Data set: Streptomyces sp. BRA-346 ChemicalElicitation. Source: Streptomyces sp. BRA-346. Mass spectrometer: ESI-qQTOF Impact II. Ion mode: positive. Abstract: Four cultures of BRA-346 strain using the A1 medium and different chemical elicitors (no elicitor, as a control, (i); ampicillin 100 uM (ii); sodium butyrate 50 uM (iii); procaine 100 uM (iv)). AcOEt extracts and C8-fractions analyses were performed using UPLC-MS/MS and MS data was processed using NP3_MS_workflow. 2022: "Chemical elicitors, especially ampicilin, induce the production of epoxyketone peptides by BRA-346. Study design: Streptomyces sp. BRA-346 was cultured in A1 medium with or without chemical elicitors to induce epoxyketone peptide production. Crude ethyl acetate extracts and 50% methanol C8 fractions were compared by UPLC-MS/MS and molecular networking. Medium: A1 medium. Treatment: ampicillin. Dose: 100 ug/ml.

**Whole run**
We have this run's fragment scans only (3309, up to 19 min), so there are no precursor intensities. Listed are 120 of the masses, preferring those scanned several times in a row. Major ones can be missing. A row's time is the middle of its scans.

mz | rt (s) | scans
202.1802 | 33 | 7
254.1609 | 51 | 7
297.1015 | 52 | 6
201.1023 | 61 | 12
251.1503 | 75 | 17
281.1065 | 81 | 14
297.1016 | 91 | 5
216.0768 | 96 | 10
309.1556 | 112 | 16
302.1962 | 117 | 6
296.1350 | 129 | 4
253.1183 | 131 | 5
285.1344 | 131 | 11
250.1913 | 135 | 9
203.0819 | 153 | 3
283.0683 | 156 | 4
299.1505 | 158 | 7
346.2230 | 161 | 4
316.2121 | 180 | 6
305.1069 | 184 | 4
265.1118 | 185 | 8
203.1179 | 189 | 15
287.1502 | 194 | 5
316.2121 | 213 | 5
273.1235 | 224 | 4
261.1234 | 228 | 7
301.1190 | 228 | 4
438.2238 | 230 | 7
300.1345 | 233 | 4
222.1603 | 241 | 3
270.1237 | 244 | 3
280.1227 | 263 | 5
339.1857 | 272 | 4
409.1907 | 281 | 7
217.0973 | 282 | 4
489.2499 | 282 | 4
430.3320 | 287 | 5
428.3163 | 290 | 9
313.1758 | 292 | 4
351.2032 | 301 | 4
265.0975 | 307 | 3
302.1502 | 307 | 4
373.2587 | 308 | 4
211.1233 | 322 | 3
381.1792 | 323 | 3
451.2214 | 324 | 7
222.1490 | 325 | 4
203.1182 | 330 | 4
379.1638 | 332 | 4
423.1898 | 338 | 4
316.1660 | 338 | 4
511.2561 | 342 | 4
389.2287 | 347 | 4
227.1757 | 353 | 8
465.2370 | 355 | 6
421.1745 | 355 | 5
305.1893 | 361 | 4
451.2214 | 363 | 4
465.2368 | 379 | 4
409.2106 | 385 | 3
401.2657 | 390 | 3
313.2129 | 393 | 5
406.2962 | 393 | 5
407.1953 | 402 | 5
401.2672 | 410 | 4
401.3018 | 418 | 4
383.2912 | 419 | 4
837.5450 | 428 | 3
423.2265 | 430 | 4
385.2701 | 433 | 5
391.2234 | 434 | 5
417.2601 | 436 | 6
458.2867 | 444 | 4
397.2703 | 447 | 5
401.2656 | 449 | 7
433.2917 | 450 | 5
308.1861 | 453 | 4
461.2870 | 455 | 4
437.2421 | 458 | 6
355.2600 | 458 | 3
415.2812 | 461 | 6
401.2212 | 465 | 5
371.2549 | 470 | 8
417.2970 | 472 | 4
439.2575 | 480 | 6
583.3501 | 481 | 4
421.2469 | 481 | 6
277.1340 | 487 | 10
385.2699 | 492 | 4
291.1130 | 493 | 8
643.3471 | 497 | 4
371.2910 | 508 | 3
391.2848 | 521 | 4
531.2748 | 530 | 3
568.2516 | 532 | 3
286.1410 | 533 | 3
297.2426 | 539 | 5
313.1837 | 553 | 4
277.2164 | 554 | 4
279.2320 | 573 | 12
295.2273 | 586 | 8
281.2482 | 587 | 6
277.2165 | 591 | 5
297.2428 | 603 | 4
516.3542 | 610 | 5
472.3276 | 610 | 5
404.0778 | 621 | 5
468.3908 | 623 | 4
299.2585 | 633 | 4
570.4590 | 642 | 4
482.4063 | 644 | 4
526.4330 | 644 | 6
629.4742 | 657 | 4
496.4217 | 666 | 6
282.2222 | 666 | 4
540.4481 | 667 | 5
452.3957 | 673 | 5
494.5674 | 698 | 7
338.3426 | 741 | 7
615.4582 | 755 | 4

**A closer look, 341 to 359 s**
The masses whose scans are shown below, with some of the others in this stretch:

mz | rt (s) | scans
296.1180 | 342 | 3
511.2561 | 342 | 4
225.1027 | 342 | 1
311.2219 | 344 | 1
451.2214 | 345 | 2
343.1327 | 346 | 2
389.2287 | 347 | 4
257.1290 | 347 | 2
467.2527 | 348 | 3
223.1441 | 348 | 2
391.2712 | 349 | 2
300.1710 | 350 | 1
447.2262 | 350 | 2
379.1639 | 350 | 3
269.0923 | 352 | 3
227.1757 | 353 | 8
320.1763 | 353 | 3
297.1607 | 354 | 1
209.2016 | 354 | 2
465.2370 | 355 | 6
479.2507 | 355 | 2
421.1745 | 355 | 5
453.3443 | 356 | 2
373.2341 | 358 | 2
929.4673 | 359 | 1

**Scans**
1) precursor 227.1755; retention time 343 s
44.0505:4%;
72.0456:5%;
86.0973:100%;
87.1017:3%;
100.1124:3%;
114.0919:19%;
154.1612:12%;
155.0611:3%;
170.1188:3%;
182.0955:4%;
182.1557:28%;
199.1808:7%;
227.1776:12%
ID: Composition C12H23N2O2+; not identified further. (p = 1.00).
Peak formulas, by exact mass:
  44.0505 = C2H6N+ (loss of C10H17NO2)
  72.0456 = C3H6NO+ (loss of C9H17NO)
  86.0973 = C5H12N+ (loss of C7H11NO2)
  114.0919 = C6H12NO+ (loss of C6H11NO)
  182.1557 = C11H20NO+ (loss of CH3NO)
  199.1808 = C11H23N2O+ (loss of CO)
  227.1776 = C12H23N2O2+ precursor

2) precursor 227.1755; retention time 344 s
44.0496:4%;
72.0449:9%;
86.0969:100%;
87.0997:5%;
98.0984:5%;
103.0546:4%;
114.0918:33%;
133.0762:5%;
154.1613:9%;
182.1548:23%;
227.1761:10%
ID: Ion C12H23N2O2+, likely [M+H]+ of C12H22N2O2; structure open. (p = 0.97). Class: Carboxylic acids and derivatives.
Peak formulas, by exact mass:
  72.0449 = C3H6NO+ (loss of C9H17NO)
  86.0969 = C5H12N+ (loss of C7H11NO2)
  114.0918 = C6H12NO+ (loss of C6H11NO)
  182.1548 = C11H20NO+ (loss of CH3NO)
  227.1761 = C12H23N2O2+ precursor
Candidates for C12H22N2O2 [M+H]+, with the chance of each:
  Cyclo(L-leucyl-leucyl), CC(C)CC1NC(=O)C(CC(C)C)NC1=O: 0.51
  Cyclo-(Leu-Ile), CCC(C)C1N=C(O)C(CC(C)C)N=C1O: 0.04
  something else: 0.45

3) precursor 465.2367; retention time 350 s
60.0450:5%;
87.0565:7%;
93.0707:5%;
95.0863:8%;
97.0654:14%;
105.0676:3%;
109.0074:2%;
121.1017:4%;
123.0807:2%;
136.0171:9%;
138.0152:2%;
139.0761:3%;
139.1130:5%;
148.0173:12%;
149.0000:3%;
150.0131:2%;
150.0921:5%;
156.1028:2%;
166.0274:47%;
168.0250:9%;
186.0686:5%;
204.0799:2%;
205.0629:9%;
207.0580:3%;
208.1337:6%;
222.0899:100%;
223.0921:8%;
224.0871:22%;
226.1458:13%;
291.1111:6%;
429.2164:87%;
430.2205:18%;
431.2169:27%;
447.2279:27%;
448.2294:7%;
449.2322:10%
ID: Neutral losses: H2O to 447.2279, 2 H2O to 429.2164. Fragments with one fitting formula: 150.0921 C9H12NO+, 97.0654 C6H9O+, 95.0863 C7H11+, 93.0707 C7H9+, 87.0565 C3H7N2O+.

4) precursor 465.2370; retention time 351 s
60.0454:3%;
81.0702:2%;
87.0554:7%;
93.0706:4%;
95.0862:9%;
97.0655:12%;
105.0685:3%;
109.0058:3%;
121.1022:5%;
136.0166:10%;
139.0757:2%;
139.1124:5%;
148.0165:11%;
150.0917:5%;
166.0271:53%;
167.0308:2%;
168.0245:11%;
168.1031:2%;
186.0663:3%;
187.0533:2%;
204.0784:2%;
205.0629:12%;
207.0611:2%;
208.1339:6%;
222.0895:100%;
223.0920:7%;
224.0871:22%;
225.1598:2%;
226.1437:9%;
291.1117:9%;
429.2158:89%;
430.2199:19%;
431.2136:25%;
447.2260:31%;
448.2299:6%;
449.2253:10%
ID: Neutral losses: 2 H2O to 429.2158. Fragments with one fitting formula: 97.0655 C6H9O+, 95.0862 C7H11+, 87.0554 C3H7N2O+.

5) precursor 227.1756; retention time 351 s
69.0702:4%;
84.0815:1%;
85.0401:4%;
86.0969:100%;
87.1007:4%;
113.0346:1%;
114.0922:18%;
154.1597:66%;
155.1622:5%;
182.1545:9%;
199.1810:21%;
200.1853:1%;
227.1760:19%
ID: Composition C12H23N2O2+; not identified further. (p = 1.00).
Peak formulas, by exact mass:
  85.0401 = C3H5N2O+ (loss of C9H18O)
  86.0969 = C5H12N+ (loss of C7H11NO2)
  114.0922 = C6H12NO+ (loss of C6H11NO)
  154.1597 = C10H20N+ (loss of C2H3NO2)
  182.1545 = C11H20NO+ (loss of CH3NO)
  199.1810 = C11H23N2O+ (loss of CO)
  227.1760 = C12H23N2O2+ precursor

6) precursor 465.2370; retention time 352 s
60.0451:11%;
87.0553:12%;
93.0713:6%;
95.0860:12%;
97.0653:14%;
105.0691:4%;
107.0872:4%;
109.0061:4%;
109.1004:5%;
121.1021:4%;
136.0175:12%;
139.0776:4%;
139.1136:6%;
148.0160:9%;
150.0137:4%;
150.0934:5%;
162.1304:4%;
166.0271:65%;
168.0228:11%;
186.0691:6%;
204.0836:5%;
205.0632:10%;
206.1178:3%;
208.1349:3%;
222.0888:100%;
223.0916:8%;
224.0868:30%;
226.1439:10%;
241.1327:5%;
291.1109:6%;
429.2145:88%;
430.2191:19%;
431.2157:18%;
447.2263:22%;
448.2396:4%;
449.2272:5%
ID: Neutral losses: H2O to 447.2263. Fragments with one fitting formula: 97.0653 C6H9O+, 95.0860 C7H11+, 87.0553 C3H7N2O+, 60.0451 C2H6NO+.

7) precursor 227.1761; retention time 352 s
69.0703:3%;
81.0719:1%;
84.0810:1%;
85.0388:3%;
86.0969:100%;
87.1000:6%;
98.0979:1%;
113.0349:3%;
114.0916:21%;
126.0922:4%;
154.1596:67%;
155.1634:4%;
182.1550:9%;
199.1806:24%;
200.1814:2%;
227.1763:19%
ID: Composition C12H23N2O2+; not identified further. (p = 1.00).
Peak formulas, by exact mass:
  86.0969 = C5H12N+ (loss of C7H11NO2)
  114.0916 = C6H12NO+ (loss of C6H11NO)
  154.1596 = C10H20N+ (loss of C2H3NO2)
  182.1550 = C11H20NO+ (loss of CH3NO)
  199.1806 = C11H23N2O+ (loss of CO)
  227.1763 = C12H23N2O2+ precursor

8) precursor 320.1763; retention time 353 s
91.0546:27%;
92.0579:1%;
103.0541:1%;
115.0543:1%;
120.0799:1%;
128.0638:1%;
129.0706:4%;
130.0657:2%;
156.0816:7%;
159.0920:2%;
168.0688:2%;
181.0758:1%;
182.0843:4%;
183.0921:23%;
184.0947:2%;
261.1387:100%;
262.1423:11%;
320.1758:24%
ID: Ion C20H22N3O+, likely [M+H]+ of C20H21N3O; structure open. (p = 0.98).
Peak formulas, by exact mass:
  91.0546 = C7H7+
  129.0706 = C10H9+ (loss of C10H13N3O)
  156.0816 = C11H10N+ (loss of C9H12N2O)
  183.0921 = C12H11N2+ (loss of C8H11NO)
  261.1387 = C18H17N2+ (loss of C2H5NO)
  320.1758 = C20H22N3O+ precursor
Candidates for C20H21N3O [M+H]+, with the chance of each:
  CC(=O)NC(Cc1ccccc1)c1ncc(Cc2ccccc2)[nH]1 (in silico): 0.17
  something else: 0.83

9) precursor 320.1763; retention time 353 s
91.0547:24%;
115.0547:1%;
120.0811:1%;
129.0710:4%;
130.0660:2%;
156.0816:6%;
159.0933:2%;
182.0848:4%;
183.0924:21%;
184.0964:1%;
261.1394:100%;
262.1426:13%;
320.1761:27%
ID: Ion C20H22N3O+, likely [M+H]+ of C20H21N3O; structure open. (p = 0.98).
Peak formulas, by exact mass:
  91.0547 = C7H7+
  129.0710 = C10H9+ (loss of C10H13N3O)
  156.0816 = C11H10N+ (loss of C9H12N2O)
  183.0924 = C12H11N2+ (loss of C8H11NO)
  261.1394 = C18H17N2+ (loss of C2H5NO)
  320.1761 = C20H22N3O+ precursor
Candidates for C20H21N3O [M+H]+, with the chance of each:
  CC(=O)NC(Cc1ccccc1)c1ncc(Cc2ccccc2)[nH]1 (in silico): 0.17
  something else: 0.83

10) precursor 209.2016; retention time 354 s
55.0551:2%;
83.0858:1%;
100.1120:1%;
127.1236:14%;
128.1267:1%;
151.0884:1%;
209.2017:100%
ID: Ion C13H25N2+, likely [M+H]+ of C13H24N2; structure open. (p = 0.89).
Peak formulas, by exact mass:
  55.0551 = C4H7+ (loss of C9H18N2)
  83.0858 = C6H11+ (loss of C7H14N2)
  100.1120 = C6H14N+ (loss of C7H11N)
  127.1236 = C7H15N2+ (loss of C6H10)
  209.2017 = C13H25N2+ precursor

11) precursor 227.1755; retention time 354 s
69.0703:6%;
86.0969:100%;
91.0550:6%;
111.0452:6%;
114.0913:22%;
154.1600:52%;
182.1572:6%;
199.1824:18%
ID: [M+H]+ of C12H22N2O2; a weak lead is Cyclo(L-leucyl-leucyl), CC(C)CC1NC(=O)C(CC(C)C)NC1=O or something close to it. (p = 0.50).
Peak formulas, by exact mass:
  69.0703 = C5H9+ (loss of C7H14N2O2)
  86.0969 = C5H12N+ (loss of C7H11NO2)
  91.0550 = C7H7+
  111.0452 = C6H7O2+ (loss of C6H16N2)
  114.0913 = C6H12NO+ (loss of C6H11NO)
  154.1600 = C10H20N+ (loss of C2H3NO2)
  199.1824 = C11H23N2O+ (loss of CO)

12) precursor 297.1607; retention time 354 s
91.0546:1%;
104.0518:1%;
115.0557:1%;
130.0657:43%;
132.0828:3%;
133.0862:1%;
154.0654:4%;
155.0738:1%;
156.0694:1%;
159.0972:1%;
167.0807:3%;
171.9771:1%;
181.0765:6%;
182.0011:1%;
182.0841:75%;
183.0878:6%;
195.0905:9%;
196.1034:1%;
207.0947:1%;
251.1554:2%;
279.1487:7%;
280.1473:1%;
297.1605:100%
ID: Ion C18H21N2O2+, likely [M+H]+ of C18H20N2O2; structure open. (p = 0.86).
Peak formulas, by exact mass:
  130.0657 = C9H8N+ (loss of C9H13NO2)
  154.0654 = C11H8N+ (loss of C7H13NO2)
  181.0765 = C12H9N2+ (loss of C6H12O2)
  182.0841 = C12H10N2+•
  297.1605 = C18H21N2O2+ precursor
Candidates for C18H20N2O2 [M+H]+, with the chance of each:
  O=C(O)CCCCCCc1nccc2c1[nH]c1ccccc12 (in silico): 0.14
  CC1(C)COC(Cc2nccc3c2[nH]c2ccccc23)OC1: 0.10
  something else: 0.76

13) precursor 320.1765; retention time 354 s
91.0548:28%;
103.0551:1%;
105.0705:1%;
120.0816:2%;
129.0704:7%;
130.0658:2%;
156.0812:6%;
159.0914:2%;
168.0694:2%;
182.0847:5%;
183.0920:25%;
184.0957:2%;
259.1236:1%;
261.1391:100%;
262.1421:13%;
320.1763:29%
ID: Ion C20H22N3O+, likely [M+H]+ of C20H21N3O; structure open. (p = 0.98).
Peak formulas, by exact mass:
  91.0548 = C7H7+
  129.0704 = C10H9+ (loss of C10H13N3O)
  156.0812 = C11H10N+ (loss of C9H12N2O)
  183.0920 = C12H11N2+ (loss of C8H11NO)
  261.1391 = C18H17N2+ (loss of C2H5NO)
  320.1763 = C20H22N3O+ precursor
Candidates for C20H21N3O [M+H]+, with the chance of each:
  CC(=O)NC(Cc1ccccc1)c1ncc(Cc2ccccc2)[nH]1 (in silico): 0.17
  something else: 0.83

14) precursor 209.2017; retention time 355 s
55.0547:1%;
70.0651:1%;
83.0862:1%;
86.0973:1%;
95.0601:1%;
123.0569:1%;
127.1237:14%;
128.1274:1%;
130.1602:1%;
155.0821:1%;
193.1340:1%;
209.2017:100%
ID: Ion C13H25N2+, likely [M+H]+ of C13H24N2; structure open. (p = 0.82).
Peak formulas, by exact mass:
  55.0547 = C4H7+ (loss of C9H18N2)
  83.0862 = C6H11+ (loss of C7H14N2)
  86.0973 = C5H12N+ (loss of C8H13N)
  127.1237 = C7H15N2+ (loss of C6H10)
  209.2017 = C13H25N2+ precursor

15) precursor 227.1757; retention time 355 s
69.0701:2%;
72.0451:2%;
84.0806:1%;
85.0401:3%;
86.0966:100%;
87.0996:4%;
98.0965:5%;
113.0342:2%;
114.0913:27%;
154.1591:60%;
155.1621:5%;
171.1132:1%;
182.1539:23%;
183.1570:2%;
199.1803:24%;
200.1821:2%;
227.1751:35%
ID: Composition C12H23N2O2+; not identified further. (p = 1.00).
Peak formulas, by exact mass:
  86.0966 = C5H12N+ (loss of C7H11NO2)
  98.0965 = C6H12N+ (loss of C6H11NO2)
  114.0913 = C6H12NO+ (loss of C6H11NO)
  154.1591 = C10H20N+ (loss of C2H3NO2)
  182.1539 = C11H20NO+ (loss of CH3NO)
  199.1803 = C11H23N2O+ (loss of CO)
  227.1751 = C12H23N2O2+ precursor

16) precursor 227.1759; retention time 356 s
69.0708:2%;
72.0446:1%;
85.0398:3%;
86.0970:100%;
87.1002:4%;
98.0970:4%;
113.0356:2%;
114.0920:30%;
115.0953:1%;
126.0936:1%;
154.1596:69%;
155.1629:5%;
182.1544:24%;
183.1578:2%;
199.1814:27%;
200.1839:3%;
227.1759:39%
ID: Composition C12H23N2O2+; not identified further. (p = 1.00).
Peak formulas, by exact mass:
  86.0970 = C5H12N+ (loss of C7H11NO2)
  98.0970 = C6H12N+ (loss of C6H11NO2)
  114.0920 = C6H12NO+ (loss of C6H11NO)
  154.1596 = C10H20N+ (loss of C2H3NO2)
  182.1544 = C11H20NO+ (loss of CH3NO)
  199.1814 = C11H23N2O+ (loss of CO)
  227.1759 = C12H23N2O2+ precursor

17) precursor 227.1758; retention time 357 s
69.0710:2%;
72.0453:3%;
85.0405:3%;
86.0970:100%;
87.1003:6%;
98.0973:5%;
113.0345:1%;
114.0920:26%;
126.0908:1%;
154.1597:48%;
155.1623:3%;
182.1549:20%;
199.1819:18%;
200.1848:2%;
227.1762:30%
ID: Composition C12H23N2O2+; not identified further. (p = 1.00).
Peak formulas, by exact mass:
  86.0970 = C5H12N+ (loss of C7H11NO2)
  98.0973 = C6H12N+ (loss of C6H11NO2)
  114.0920 = C6H12NO+ (loss of C6H11NO)
  154.1597 = C10H20N+ (loss of C2H3NO2)
  182.1549 = C11H20NO+ (loss of CH3NO)
  199.1819 = C11H23N2O+ (loss of CO)
  227.1762 = C12H23N2O2+ precursor

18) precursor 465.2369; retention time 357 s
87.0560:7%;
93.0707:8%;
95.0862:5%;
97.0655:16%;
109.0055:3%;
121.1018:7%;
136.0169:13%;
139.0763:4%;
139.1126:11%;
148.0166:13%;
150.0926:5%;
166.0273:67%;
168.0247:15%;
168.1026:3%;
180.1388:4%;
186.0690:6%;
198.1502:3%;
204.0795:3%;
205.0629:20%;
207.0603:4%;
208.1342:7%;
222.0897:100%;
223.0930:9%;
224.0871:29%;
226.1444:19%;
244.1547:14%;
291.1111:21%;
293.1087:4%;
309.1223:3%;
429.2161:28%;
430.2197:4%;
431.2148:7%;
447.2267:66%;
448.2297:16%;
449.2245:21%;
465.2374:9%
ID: Neutral losses: H2O to 447.2267, 2 H2O to 429.2161. Fragments with one fitting formula: 150.0926 C9H12NO+, 139.1126 C9H15O+, 121.1018 C9H13+, 97.0655 C6H9O+, 93.0707 C7H9+, 87.0560 C3H7N2O+.

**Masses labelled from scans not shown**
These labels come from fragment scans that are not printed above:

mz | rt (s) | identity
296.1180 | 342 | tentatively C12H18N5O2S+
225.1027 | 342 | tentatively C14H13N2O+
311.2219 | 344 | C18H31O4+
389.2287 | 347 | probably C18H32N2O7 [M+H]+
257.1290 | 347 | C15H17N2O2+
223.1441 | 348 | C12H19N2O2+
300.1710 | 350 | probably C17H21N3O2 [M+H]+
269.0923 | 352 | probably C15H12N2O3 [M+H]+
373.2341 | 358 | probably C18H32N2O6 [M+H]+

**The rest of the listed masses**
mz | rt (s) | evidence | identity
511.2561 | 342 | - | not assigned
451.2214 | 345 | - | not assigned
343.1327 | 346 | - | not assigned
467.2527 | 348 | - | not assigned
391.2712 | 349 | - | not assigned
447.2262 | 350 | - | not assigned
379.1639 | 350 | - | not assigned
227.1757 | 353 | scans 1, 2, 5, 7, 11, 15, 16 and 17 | tentatively Cyclo(L-leucyl-leucyl) or an isomer, C12H22N2O2 [M+H]+
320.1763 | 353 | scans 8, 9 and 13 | probably C20H21N3O [M+H]+
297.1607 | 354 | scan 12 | probably C18H20N2O2 [M+H]+
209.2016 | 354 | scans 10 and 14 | probably C13H24N2 [M+H]+
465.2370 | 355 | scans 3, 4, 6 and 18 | not assigned
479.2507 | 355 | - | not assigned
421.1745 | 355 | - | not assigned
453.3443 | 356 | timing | probably [2M+H]+ of the molecule that gives 227.1757 (tentatively Cyclo(L-leucyl-leucyl) or an isomer)
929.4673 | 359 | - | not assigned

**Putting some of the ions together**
- At 353 s, 2 masses probably come from one molecule, tentatively Cyclo(L-leucyl-leucyl) or an isomer (C12H22N2O2): 227.1757 [M+H]+ and 453.3443 [2M+H]+.